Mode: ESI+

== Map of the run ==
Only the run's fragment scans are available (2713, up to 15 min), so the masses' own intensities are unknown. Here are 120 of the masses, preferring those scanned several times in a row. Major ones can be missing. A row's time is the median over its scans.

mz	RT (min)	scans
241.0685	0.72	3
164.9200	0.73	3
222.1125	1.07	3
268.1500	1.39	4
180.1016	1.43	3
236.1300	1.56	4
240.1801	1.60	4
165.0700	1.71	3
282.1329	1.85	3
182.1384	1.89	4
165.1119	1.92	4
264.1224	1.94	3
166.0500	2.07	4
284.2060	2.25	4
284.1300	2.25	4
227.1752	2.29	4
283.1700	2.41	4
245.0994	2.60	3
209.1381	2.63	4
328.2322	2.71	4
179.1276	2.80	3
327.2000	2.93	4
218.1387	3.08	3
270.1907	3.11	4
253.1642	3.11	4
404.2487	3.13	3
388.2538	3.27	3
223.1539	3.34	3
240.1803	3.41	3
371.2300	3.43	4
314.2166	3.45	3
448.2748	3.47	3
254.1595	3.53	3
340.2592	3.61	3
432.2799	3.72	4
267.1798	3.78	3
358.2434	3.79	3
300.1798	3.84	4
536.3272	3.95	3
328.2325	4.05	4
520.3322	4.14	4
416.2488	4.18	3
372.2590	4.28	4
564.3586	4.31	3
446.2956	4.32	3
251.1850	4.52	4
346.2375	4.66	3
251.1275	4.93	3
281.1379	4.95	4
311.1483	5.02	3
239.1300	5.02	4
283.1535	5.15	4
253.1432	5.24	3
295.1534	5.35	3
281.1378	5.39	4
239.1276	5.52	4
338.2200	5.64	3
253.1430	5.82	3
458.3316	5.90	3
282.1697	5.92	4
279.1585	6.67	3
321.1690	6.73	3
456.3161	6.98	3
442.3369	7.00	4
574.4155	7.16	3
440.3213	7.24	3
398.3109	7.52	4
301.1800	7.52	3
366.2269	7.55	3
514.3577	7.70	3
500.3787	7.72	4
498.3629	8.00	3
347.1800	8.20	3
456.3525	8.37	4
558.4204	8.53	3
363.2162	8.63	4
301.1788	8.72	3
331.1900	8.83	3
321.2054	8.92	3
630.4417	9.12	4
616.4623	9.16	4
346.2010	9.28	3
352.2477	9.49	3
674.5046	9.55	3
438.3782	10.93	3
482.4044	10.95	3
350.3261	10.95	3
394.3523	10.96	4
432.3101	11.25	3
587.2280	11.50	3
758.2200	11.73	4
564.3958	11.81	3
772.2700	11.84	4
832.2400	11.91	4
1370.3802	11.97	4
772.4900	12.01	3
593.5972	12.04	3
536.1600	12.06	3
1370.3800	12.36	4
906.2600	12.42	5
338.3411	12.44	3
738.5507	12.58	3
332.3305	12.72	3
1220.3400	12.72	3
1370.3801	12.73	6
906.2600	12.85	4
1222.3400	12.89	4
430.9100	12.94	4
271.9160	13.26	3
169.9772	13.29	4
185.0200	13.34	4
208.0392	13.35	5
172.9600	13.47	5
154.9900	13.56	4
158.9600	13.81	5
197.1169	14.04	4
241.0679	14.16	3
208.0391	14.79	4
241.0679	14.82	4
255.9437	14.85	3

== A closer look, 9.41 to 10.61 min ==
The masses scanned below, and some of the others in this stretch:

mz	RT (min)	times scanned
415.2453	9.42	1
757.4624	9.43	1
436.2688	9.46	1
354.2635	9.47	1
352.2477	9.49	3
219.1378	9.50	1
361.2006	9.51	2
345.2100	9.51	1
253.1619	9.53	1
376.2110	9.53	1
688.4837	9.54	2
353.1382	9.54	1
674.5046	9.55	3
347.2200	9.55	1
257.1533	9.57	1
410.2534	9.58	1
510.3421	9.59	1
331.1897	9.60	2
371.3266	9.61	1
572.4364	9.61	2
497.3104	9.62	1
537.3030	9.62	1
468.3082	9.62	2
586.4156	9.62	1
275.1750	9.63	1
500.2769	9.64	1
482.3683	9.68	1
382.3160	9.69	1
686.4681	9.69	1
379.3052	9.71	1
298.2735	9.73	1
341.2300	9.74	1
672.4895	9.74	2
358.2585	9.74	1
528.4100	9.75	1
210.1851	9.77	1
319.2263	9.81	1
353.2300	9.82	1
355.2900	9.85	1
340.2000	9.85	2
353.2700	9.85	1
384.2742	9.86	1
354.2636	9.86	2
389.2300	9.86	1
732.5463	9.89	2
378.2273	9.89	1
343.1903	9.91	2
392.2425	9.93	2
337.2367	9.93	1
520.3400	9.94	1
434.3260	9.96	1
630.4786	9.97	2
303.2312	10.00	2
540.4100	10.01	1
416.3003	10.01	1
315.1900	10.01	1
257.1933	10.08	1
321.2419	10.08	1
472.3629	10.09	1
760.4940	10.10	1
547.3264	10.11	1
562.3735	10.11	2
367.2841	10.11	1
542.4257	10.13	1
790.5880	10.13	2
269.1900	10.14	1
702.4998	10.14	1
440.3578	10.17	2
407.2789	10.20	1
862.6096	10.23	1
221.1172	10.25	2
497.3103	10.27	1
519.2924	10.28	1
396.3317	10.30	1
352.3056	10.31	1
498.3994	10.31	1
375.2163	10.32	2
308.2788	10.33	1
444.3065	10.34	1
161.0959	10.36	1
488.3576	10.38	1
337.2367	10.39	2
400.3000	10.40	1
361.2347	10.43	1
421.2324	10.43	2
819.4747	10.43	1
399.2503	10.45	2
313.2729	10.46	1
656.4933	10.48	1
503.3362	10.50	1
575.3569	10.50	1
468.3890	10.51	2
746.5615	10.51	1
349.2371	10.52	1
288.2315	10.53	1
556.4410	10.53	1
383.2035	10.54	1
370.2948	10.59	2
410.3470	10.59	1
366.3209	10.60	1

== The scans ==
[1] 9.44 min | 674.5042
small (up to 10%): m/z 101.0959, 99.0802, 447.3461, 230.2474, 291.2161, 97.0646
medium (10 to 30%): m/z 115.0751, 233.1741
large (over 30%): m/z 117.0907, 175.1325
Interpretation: Likely PPG (11), CC(O)COC(C)COC(C)COC(C)COC(C)COC(C)COC(C)COC(C)COC(C)COC(C)COC(C)CO (C33H68O12, [M+NH4]+). Class: Organooxygen compounds.
Possible structures for C33H68O12 [M+NH4]+ (probability): PPG (11), CC(O)COC(C)COC(C)COC(C)COC(C)COC(C)COC(C)COC(C)COC(C)COC(C)COC(C)CO (0.71) | other (0.29)
Fragment ions: 233.1741 C12H25O4+ | 230.2474 C14H32NO+ | 175.1325 C9H19O3+ | 117.0907 C6H13O2+ | 115.0751 C6H11O2+ | 101.0959 C6H13O+ | 99.0802 C6H11O+

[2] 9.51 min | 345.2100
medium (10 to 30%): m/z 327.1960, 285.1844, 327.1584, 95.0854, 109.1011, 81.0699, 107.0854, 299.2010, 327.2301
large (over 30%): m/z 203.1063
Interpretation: Small ions: 109.1011 C8H13+, 107.0854 C8H11+, 95.0854 C7H11+, 81.0699 C6H9+.

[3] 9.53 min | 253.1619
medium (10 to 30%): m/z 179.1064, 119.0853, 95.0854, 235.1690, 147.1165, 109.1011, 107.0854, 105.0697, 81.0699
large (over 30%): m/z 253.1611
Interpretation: Best ion formula, uncertain: C15H25OS+.
Fragment ions: 253.1611 precursor | 147.1165 C11H15+ | 119.0853 C9H11+ | 109.1011 C8H13+ | 107.0854 C8H11+ | 105.0697 C8H9+ | 95.0854 C7H11+ | 81.0699 C6H9+

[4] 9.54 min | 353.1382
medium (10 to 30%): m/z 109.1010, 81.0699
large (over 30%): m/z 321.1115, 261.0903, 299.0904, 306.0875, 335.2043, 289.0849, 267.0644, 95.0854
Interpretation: Best ion formula, uncertain: C21H21O5+. This scan alone may not settle the call.
Fragment ions: 321.1115 C20H17O4+ loss of CH4O | 306.0875 C19H14O4+• | 299.0904 C17H15O5+ loss of C4H6 | 289.0849 C19H13O3+ | 267.0644 C16H11O4+ loss of C5H10O | 261.0903 C18H13O2+ loss of C3H8O3 | 109.1010 C8H13+ | 95.0854 C7H11+ | 81.0699 C6H9+

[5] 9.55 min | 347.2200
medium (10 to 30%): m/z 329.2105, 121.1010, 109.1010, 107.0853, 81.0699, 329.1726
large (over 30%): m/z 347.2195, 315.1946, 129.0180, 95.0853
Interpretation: Likely formula C21H30O4 ([M+H]+, ion C21H31O4+).
Fragment ions: 347.2195 precursor | 329.2105 C21H29O3+ loss of H2O | 315.1946 C20H27O3+ loss of CH4O | 129.0180 C5H5O4+ | 109.1010 C8H13+ | 107.0853 C8H11+ | 95.0853 C7H11+ | 81.0699 C6H9+

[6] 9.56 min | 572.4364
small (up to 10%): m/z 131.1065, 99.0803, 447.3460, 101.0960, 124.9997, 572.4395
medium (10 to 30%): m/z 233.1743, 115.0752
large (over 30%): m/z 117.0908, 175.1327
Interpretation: Likely formula C28H58O10 ([M+NH4]+, ion C28H62NO10+).
Possible structures for C28H58O10 [M+NH4]+ (probability): COCC(C)OCC(C)OCC(C)OCC(C)OCC(C)OCC(C)OCC(C)OCC(C)OCC(C)O (0.41) | COC(C)COC(C)COC(C)COC(C)COC(C)COC(C)COC(C)COC(C)COC(C)CO (0.28) | other (0.31)
Fragment ions: 572.4395 precursor | 233.1743 C12H25O4+ | 175.1327 C9H19O3+ | 131.1065 C7H15O2+ | 117.0908 C6H13O2+ | 115.0752 C6H11O2+ | 101.0960 C6H13O+ | 99.0803 C6H11O+

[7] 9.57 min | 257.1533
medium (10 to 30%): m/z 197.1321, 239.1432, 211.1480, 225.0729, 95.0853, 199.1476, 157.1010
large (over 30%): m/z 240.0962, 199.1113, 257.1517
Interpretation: Ion formula C17H21O2+; adduct and structure open.
Fragment ions: 257.1517 precursor | 239.1432 C17H19O+ loss of H2O | 211.1480 C16H19+ loss of CH2O2 | 199.1476 C15H19+ loss of C2H2O2 | 199.1113 C14H15O+ loss of C3H6O | 197.1321 C15H17+ loss of C2H4O2 | 157.1010 C12H13+ | 95.0853 C7H11+

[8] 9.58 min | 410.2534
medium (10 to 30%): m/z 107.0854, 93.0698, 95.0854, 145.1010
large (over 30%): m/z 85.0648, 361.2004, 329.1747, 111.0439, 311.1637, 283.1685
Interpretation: Likely formula C22H32O6 ([M+NH4]+, ion C22H36NO6+).
Fragment ions: 361.2004 C21H29O5+ | 329.1747 C20H25O4+ | 311.1637 C20H23O3+ | 283.1685 C19H23O2+ | 111.0439 C6H7O2+ | 107.0854 C8H11+ | 95.0854 C7H11+ | 93.0698 C7H9+ | 85.0648 C5H9O+

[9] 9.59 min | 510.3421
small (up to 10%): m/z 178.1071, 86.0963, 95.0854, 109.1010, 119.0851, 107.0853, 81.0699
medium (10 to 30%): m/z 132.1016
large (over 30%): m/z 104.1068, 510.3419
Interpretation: Ion formula C28H48NO7+; adduct and structure open. Class: Fatty Acyls.
Fragment ions: 510.3419 precursor | 178.1071 C7H16NO4+ | 132.1016 C6H14NO2+ | 104.1068 C5H14NO+ | 86.0963 C5H12N+

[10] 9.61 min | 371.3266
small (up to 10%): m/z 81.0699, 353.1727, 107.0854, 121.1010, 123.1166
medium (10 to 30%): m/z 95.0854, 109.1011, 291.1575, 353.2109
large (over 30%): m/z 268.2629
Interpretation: Best ion formula, uncertain: C21H43N2O3+.
Fragment ions: 268.2629 C17H34NO+ | 123.1166 C9H15+ | 109.1011 C8H13+ | 107.0854 C8H11+ | 95.0854 C7H11+ | 81.0699 C6H9+

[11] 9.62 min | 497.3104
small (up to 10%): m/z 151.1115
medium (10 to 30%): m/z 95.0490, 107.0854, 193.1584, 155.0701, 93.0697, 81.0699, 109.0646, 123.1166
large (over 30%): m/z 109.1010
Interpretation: Likely formula C27H44O8 ([M+H]+, ion C27H45O8+).
Fragment ions: 193.1584 C13H21O+ | 155.0701 C8H11O3+ | 151.1115 C10H15O+ | 123.1166 C9H15+ | 109.1010 C8H13+ | 109.0646 C7H9O+ | 107.0854 C8H11+ | 95.0490 C6H7O+ | 93.0697 C7H9+ | 81.0699 C6H9+

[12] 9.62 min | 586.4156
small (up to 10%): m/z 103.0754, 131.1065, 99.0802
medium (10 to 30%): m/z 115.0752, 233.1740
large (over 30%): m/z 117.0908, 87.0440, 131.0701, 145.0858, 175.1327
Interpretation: Likely formula C28H56O11 ([M+NH4]+, ion C28H60NO11+).
Fragment ions: 233.1740 C12H25O4+ | 175.1327 C9H19O3+ | 131.1065 C7H15O2+ | 131.0701 C6H11O3+ | 117.0908 C6H13O2+ | 115.0752 C6H11O2+ | 103.0754 C5H11O2+ | 99.0802 C6H11O+ | 87.0440 C4H7O2+

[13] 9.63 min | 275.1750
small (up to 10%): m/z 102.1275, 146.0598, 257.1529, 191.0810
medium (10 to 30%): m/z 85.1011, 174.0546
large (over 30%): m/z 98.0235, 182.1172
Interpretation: Likely formula C16H22N2O2 ([M+H]+, ion C16H23N2O2+). Class: Benzene and substituted derivatives.
Fragment ions: 182.1172 C10H16NO2+ loss of C6H7N | 174.0546 C10H8NO2+ | 102.1275 C6H16N+ | 98.0235 C4H4NO2+ | 85.1011 C6H13+

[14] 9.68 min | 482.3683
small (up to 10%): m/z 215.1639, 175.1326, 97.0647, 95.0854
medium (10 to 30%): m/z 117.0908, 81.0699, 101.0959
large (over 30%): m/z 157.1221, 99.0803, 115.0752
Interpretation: Likely formula C24H48O8 ([M+NH4]+, ion C24H52NO8+).
Fragment ions: 215.1639 C12H23O3+ | 175.1326 C9H19O3+ | 157.1221 C9H17O2+ | 117.0908 C6H13O2+ | 115.0752 C6H11O2+ | 101.0959 C6H13O+ | 99.0803 C6H11O+ | 97.0647 C6H9O+ | 95.0854 C7H11+ | 81.0699 C6H9+

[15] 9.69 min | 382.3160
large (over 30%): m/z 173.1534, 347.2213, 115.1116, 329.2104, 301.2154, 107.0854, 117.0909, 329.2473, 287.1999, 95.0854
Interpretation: Likely formula C19H40O6 ([M+NH4]+, ion C19H44NO6+). Class: Organooxygen compounds. This scan alone may not settle the call.
Possible structures for C19H40O6 [M+NH4]+ (probability): 5,8,11,14-tetramethyl-4,7,10,13,16-pentaoxaicosan-2-ol, CCCCOCC(C)OCC(C)OCC(C)OCC(C)OCC(C)O (0.06) | CCCCOC(C)COC(C)COC(C)COC(C)COC(C)CO (0.04) | other (0.90)
Fragment ions: 173.1534 C10H21O2+ | 117.0909 C6H13O2+ | 115.1116 C7H15O+ | 107.0854 C8H11+ | 95.0854 C7H11+

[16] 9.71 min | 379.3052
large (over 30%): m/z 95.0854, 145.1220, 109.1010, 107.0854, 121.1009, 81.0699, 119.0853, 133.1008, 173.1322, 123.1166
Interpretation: Formula candidates: C20H43O6+ 0.61. The first would be C20H42O6 as [M+H]+. Under C20H43O6+: assigned product ions: 173.1322 C13H17+, 145.1220 C8H17O2+, 123.1166 C9H15+, 119.0853 C9H11+, 109.1010 C8H13+, 107.0854 C8H11+, 95.0854 C7H11+, 81.0699 C6H9+.

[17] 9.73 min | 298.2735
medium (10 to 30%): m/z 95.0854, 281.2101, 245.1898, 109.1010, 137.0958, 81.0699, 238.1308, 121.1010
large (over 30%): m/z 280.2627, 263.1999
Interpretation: Likely formula C18H35NO2 ([M+H]+, ion C18H36NO2+).
Fragment ions: 280.2627 C18H34NO+ loss of H2O | 137.0958 C9H13O+ | 109.1010 C8H13+ | 95.0854 C7H11+ | 81.0699 C6H9+

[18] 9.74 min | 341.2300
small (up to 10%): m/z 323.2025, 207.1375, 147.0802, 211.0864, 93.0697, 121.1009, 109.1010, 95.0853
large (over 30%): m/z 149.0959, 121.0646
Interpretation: Best ion formula, uncertain: C19H33O5+.
Fragment ions: 207.1375 C13H19O2+ | 149.0959 C10H13O+ | 147.0802 C10H11O+ | 121.0646 C8H9O+ | 109.1010 C8H13+ | 95.0853 C7H11+ | 93.0697 C7H9+

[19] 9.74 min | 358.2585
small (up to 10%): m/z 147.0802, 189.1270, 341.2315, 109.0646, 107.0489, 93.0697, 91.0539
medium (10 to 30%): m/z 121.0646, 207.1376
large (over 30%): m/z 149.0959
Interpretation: Precursor ion composition C19H36NO5+; no structure assigned.
Fragment ions: 149.0959 C10H13O+ | 121.0646 C8H9O+

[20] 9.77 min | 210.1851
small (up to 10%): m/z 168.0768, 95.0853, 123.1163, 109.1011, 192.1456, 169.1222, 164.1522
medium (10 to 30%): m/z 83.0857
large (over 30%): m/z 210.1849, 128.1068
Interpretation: Likely formula C13H23NO ([M+H]+, ion C13H24NO+). This scan alone may not settle the call.
Fragment ions: 210.1849 precursor | 128.1068 C7H14NO+ loss of C6H10 | 123.1163 C9H15+ loss of C4H9NO | 109.1011 C8H13+ | 95.0853 C7H11+ | 83.0857 C6H11+

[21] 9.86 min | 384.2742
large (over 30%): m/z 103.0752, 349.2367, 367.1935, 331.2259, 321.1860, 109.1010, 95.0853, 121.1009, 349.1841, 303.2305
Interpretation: Likely formula C21H34O5 ([M+NH4]+, ion C21H38NO5+).
Fragment ions: 349.2367 C21H33O4+ loss of H2O + NH3 | 331.2259 C21H31O3+ loss of 2 H2O + NH3 | 303.2305 C20H31O2+ | 109.1010 C8H13+ | 103.0752 C5H11O2+ | 95.0853 C7H11+

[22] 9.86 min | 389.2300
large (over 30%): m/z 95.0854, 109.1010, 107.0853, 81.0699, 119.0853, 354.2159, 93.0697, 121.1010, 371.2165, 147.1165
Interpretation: Elutes with scan 21, and the two masses fit one molecule, C21H34O5, as [M+NH4]+ there and [M+Na]+ here. Going by this scan only: Small ions: 147.1165 C11H15+, 119.0853 C9H11+, 109.1010 C8H13+, 107.0853 C8H11+, 95.0854 C7H11+, 93.0697 C7H9+, 81.0699 C6H9+. Formula candidates: C21H34NaO5+ 0.13.

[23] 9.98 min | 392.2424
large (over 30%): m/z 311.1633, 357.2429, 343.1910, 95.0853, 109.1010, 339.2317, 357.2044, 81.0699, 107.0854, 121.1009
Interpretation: Mass differences fit H2O + NH3 to 357.2044. Small ions: 109.1010 C8H13+, 107.0854 C8H11+, 95.0853 C7H11+, 81.0699 C6H9+.

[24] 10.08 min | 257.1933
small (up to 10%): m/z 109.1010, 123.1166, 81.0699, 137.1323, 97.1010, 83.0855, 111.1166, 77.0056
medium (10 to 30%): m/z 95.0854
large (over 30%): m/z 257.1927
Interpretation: Likely formula C15H28OS ([M+H]+, ion C15H29OS+).
Fragment ions: 257.1927 precursor | 137.1323 C10H17+ | 123.1166 C9H15+ | 111.1166 C8H15+ | 109.1010 C8H13+ | 97.1010 C7H13+ | 95.0854 C7H11+ | 83.0855 C6H11+ | 81.0699 C6H9+ | 77.0056 C2H5OS+

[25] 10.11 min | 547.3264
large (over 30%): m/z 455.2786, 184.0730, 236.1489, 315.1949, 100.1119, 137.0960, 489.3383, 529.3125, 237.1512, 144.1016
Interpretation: Small ions: 144.1016 C7H14NO2+, 137.0960 C9H13O+, 100.1119 C6H14N+.

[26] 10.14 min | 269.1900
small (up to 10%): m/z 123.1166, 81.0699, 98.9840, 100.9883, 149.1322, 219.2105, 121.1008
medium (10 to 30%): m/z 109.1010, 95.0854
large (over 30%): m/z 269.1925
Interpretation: Formula candidates: C19H25O+ 0.85. Under C19H25O+: peaks explained: 149.1322 C11H17+, 123.1166 C9H15+, 109.1010 C8H13+, 95.0854 C7H11+, 81.0699 C6H9+.

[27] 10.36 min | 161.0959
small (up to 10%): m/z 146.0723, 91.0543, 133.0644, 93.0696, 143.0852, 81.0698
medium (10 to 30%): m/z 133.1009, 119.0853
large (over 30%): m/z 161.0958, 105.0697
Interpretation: Ion formula C11H13O+; adduct and structure open.
Fragment ions: 161.0958 precursor | 146.0723 C10H10O+• | 143.0852 C11H11+ loss of H2O | 133.0644 C9H9O+ loss of C2H4 | 119.0853 C9H11+ loss of C2H2O | 105.0697 C8H9+ loss of C3H4O | 93.0696 C7H9+ loss of C4H4O | 91.0543 C7H7+ loss of C4H6O | 81.0698 C6H9+ loss of C5H4O

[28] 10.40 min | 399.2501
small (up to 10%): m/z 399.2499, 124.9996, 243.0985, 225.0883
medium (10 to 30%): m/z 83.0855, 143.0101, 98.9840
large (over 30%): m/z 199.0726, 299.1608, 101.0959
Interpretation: Tri(butoxyethyl)phosphate, C18H39O7P, [M+H]+, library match (level 2). SMILES CCCCOCCOP(=O)(OCCOCCCC)OCCOCCCC. Compound class: Organic acids and derivatives / Organic phosphoric acids and derivatives.
Fragment ions: 399.2499 precursor | 299.1608 C12H28O6P+ from *OP(=O)(OCCOCCCC)OCCOCCCC | 243.0985 C8H20O6P+ | 225.0883 C8H18O5P+ | 199.0726 C6H16O5P+ | 143.0101 C2H8O5P+ | 124.9996 C2H6O4P+ | 101.0959 C6H13O+ from *CCOCCCC | 98.9840 H4O4P+ | 83.0855 C6H11+

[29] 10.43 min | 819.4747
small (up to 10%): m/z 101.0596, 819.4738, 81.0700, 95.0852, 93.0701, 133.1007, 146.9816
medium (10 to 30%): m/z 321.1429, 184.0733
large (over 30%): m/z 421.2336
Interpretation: Comes out with scan 28, and together they fit one molecule, C18H39O7P, as [M+H]+ there and [2M+Na]+ here. That would make the ion C36H78NaO14P2+.
Fragment ions: 819.4738 precursor | 321.1429 C12H27NaO6P+ | 101.0596 C5H9O2+ | 95.0852 C7H11+ | 93.0701 C7H9+ | 81.0700 C6H9+

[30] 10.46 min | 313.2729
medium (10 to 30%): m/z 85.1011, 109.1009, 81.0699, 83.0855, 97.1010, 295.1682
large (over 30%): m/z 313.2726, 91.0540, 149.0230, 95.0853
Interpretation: Ion formula C19H37O3+; adduct and structure open.
Fragment ions: 313.2726 precursor | 109.1009 C8H13+ | 97.1010 C7H13+ | 95.0853 C7H11+ | 91.0540 C7H7+ | 85.1011 C6H13+ | 83.0855 C6H11+ | 81.0699 C6H9+

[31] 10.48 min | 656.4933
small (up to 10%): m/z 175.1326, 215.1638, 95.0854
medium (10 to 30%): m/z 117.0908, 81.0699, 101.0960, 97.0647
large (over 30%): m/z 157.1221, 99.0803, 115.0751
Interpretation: Likely formula C33H66O11 ([M+NH4]+, ion C33H70NO11+).
Possible structures for C33H66O11 [M+NH4]+ (probability): C=CCOCC(C)OCC(C)OCC(C)OCC(C)OCC(C)OCC(C)OCC(C)OCC(C)OCC(C)OCC(C)O (in silico) (0.07) | C=CCOC(C)COC(C)COC(C)COC(C)COC(C)COC(C)COC(C)COC(C)COC(C)COC(C)CO (in silico) (0.04) | other (0.89)
Fragment ions: 215.1638 C12H23O3+ | 175.1326 C9H19O3+ | 157.1221 C9H17O2+ | 117.0908 C6H13O2+ | 115.0751 C6H11O2+ | 101.0960 C6H13O+ | 99.0803 C6H11O+ | 97.0647 C6H9O+ | 95.0854 C7H11+ | 81.0699 C6H9+

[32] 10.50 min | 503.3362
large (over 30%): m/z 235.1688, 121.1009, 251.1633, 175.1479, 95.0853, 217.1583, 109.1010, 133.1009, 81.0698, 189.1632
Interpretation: Ion formula C30H47O6+; adduct and structure open.
Fragment ions: 251.1633 C15H23O3+ | 235.1688 C15H23O2+ | 217.1583 C15H21O+ | 189.1632 C14H21+ | 175.1479 C13H19+ | 109.1010 C8H13+ | 95.0853 C7H11+ | 81.0698 C6H9+

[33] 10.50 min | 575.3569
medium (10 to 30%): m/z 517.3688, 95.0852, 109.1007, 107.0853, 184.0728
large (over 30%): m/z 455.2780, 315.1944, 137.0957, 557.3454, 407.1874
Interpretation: Best ion formula, uncertain: C33H51O8+.
Fragment ions: 557.3454 C33H49O7+ loss of H2O | 455.2780 C28H39O5+ | 315.1944 C20H27O3+ | 137.0957 C9H13O+ | 109.1007 C8H13+ | 107.0853 C8H11+ | 95.0852 C7H11+

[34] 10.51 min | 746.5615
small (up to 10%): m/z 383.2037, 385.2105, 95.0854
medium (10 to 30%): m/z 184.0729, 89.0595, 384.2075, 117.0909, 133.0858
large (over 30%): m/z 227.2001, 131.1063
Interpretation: Best ion formula, uncertain: C37H80NO13+. This spectrum alone may not be enough to confirm it.
Possible structures for C37H76O13 [M+NH4]+ (probability): CCCCCCCCCCCCCOCCOCCOCCOCCOCCOCCOCCOCCOCCOCCOCCOCCO (0.20) | other (0.80)
Fragment ions: 227.2001 C14H27O2+ | 131.1063 C7H15O2+ | 117.0909 C6H13O2+ | 95.0854 C7H11+ | 89.0595 C4H9O2+

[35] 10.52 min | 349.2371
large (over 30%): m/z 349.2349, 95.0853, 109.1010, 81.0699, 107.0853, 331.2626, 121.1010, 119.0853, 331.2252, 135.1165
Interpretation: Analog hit: 6-Oxocativic acid | CC1=CC(=O)C2C(C)(C)CCCC2(C)C1CCC(C)CC(=O)O | [M+H]+ | delta +27.9949 | +CO. Formula C21H32O4, [M+H]+. The link is tentative.
Fragment ions: 349.2349 precursor | 331.2252 C21H31O3+ loss of H2O | 135.1165 C10H15+ | 119.0853 C9H11+ | 109.1010 C8H13+ | 107.0853 C8H11+ | 95.0853 C7H11+ | 81.0699 C6H9+

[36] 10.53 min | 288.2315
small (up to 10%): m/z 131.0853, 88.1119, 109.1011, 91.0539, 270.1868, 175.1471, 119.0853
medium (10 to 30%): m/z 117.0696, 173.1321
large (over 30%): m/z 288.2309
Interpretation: Likely formula C19H29NO ([M+H]+, ion C19H30NO+).
Fragment ions: 288.2309 precursor | 175.1471 C13H19+ | 173.1321 C13H17+ | 131.0853 C10H11+ | 119.0853 C9H11+ | 117.0696 C9H9+ | 109.1011 C8H13+ | 91.0539 C7H7+ | 88.1119 C5H14N+

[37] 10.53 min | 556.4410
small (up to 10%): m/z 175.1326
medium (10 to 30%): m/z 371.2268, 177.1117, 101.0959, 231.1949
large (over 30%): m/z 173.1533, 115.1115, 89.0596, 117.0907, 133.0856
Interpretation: Likely formula C28H58O9 ([M+NH4]+, ion C28H62NO9+). Class: Organooxygen compounds.
Possible structures for C28H58O9 [M+NH4]+ (probability): CCCCOCC(C)OCC(C)OCC(C)OCC(C)OCC(C)OCC(C)OCC(C)OCC(C)O (0.26) | CCCCOC(C)COC(C)COC(C)COC(C)COC(C)COC(C)COC(C)COC(C)CO (0.06) | other (0.68)
Fragment ions: 371.2268 C16H35O9+ | 231.1949 C13H27O3+ | 177.1117 C8H17O4+ | 175.1326 C9H19O3+ | 173.1533 C10H21O2+ | 117.0907 C6H13O2+ | 115.1115 C7H15O+ | 101.0959 C6H13O+ | 89.0596 C4H9O2+

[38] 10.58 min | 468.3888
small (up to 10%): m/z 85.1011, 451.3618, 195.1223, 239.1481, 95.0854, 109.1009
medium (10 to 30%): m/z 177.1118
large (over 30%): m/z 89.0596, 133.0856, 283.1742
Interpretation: Likely formula C24H50O7 ([M+NH4]+, ion C24H54NO7+). Class: Organooxygen compounds.
Possible structures for C24H50O7 [M+NH4]+ (probability): Hexaethylene glycol monododecyl ether, CCCCCCCCCCCCOCCOCCOCCOCCOCCOCCO (0.38) | CCCCCCCCCCC(C)OCCOCCOCCOCCOCCOCCO (in silico) (0.05) | other (0.57)
Fragment ions: 451.3618 C24H51O7+ loss of NH3 | 283.1742 C12H27O7+ | 239.1481 C10H23O6+ | 195.1223 C8H19O5+ | 85.1011 C6H13+

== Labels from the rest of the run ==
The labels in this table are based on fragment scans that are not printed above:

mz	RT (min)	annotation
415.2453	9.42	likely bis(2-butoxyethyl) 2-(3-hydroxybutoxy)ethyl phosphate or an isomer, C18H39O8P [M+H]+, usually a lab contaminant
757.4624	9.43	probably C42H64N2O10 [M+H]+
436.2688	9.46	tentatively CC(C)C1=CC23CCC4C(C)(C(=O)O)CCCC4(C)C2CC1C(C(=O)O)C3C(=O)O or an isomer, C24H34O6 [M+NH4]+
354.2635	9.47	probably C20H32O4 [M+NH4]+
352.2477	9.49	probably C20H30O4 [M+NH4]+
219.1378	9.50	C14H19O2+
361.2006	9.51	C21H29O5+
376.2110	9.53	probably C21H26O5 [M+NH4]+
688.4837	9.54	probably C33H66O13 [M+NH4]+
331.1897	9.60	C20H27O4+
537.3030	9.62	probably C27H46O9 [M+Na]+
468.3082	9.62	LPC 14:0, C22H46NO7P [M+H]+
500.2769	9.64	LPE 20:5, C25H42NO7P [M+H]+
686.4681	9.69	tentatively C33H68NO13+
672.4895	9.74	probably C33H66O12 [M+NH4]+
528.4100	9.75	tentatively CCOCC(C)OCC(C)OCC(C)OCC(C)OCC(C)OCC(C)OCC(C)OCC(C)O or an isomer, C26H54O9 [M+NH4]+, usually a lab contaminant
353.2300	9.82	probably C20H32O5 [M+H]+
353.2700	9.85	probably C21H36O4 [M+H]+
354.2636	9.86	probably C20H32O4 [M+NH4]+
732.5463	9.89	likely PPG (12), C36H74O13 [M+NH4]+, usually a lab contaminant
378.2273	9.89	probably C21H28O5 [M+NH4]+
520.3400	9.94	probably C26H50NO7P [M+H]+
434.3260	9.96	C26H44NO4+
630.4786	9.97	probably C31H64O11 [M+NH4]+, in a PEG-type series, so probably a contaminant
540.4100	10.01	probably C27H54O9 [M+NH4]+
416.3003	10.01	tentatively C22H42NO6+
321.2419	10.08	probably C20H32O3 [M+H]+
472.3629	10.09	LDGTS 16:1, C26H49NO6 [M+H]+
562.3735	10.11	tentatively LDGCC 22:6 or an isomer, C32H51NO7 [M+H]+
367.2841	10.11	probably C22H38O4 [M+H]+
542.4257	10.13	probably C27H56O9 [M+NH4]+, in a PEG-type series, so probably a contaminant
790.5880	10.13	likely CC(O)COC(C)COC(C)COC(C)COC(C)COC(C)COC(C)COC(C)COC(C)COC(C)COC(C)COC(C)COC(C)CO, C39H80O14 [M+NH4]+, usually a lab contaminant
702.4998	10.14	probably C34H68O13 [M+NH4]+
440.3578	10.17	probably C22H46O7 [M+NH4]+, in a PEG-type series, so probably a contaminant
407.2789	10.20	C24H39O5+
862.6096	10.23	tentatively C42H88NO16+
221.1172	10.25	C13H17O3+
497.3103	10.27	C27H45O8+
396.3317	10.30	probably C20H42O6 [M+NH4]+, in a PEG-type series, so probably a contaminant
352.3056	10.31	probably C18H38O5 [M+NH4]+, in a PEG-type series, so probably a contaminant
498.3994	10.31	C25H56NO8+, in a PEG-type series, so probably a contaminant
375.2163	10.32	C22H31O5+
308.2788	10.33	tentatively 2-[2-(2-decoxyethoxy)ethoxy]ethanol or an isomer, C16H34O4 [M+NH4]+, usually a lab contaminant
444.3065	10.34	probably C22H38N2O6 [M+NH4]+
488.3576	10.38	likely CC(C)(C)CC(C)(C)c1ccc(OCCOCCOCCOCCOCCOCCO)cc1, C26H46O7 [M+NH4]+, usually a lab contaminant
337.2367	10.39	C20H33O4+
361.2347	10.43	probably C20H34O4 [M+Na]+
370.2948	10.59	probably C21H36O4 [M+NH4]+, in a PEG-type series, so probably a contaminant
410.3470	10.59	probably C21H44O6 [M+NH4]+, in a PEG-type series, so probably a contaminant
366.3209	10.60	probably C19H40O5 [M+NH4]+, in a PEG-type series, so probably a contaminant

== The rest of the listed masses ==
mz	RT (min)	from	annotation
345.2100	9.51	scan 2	unlabelled
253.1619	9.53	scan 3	tentatively C15H25OS+
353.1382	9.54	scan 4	tentatively C21H21O5+
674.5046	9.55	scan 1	likely PPG (11), C33H68O12 [M+NH4]+, usually a lab contaminant
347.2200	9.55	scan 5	probably C21H30O4 [M+H]+
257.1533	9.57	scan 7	C17H21O2+
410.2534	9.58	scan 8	probably C22H32O6 [M+NH4]+
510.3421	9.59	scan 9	C28H48NO7+
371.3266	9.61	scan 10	tentatively C21H43N2O3+
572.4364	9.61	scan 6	probably C28H58O10 [M+NH4]+
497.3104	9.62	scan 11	probably C27H44O8 [M+H]+
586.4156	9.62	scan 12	probably C28H56O11 [M+NH4]+
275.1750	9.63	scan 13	probably C16H22N2O2 [M+H]+
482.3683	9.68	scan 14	probably C24H48O8 [M+NH4]+
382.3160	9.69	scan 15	probably C19H40O6 [M+NH4]+
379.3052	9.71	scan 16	unlabelled
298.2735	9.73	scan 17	probably C18H35NO2 [M+H]+
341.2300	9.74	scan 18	tentatively C19H33O5+
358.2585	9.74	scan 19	C19H36NO5+
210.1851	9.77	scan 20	probably C13H23NO [M+H]+
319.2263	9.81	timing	probably [M+H-H2O]+ of the molecule that gives 354.2636 (C20H32O4)
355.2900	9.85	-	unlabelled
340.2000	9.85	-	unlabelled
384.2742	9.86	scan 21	probably C21H34O5 [M+NH4]+
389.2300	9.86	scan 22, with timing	probably [M+Na]+ of the molecule that gives 384.2742 (C21H34O5)
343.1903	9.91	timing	probably [M+H-H2O]+ of the molecule that gives 378.2273 (C21H28O5)
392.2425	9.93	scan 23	unlabelled
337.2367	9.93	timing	probably [M+H]+ of the molecule that gives 354.2636 (C20H32O4)
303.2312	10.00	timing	probably [M+H-H2O]+ of the molecule that gives 321.2419 (C20H32O3)
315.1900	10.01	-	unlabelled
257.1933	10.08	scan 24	probably C15H28OS [M+H]+
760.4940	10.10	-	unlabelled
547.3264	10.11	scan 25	unlabelled
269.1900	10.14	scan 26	unlabelled
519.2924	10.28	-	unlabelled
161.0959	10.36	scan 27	C11H13O+
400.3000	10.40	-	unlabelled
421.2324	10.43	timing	probably [M+Na]+ of the molecule that gives 399.2503 (putatively Tri(butoxyethyl)phosphate), usually a lab contaminant
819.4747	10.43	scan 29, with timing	probably [2M+Na]+ of the molecule that gives 399.2503 (putatively Tri(butoxyethyl)phosphate), usually a lab contaminant
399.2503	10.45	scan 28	putatively Tri(butoxyethyl)phosphate, C18H39O7P [M+H]+, usually a lab contaminant
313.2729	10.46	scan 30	C19H37O3+
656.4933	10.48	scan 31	probably C33H66O11 [M+NH4]+
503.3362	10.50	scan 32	C30H47O6+
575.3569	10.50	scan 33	tentatively C33H51O8+
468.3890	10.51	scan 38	probably C24H50O7 [M+NH4]+, in a PEG-type series, so probably a contaminant
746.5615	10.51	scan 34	tentatively C37H80NO13+
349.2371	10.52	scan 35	probably C21H32O4 [M+H]+
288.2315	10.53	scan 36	probably C19H29NO [M+H]+
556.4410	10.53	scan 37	probably C28H58O9 [M+NH4]+, in a PEG-type series, so probably a contaminant
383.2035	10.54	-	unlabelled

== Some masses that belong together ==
- At 9.86 min, 2 masses probably come from one molecule, C21H34O5: 384.2742 [M+NH4]+ and 389.2300 [M+Na]+.
- At 9.86 min, 3 masses probably come from one molecule, C20H32O4: 354.2636 [M+NH4]+, 337.2367 [M+H]+ and 319.2263 [M+H-H2O]+.
- At 9.89 min, 2 masses probably come from one molecule, C21H28O5: 378.2273 [M+NH4]+ and 343.1903 [M+H-H2O]+.
- At 10.08 min, 2 masses probably come from one molecule, C20H32O3: 321.2419 [M+H]+ and 303.2312 [M+H-H2O]+.
- At 10.45 min, 3 masses probably come from one molecule, putatively Tri(butoxyethyl)phosphate (C18H39O7P), usually a lab contaminant: 399.2503 [M+H]+, 421.2324 [M+Na]+ and 819.4747 [2M+Na]+.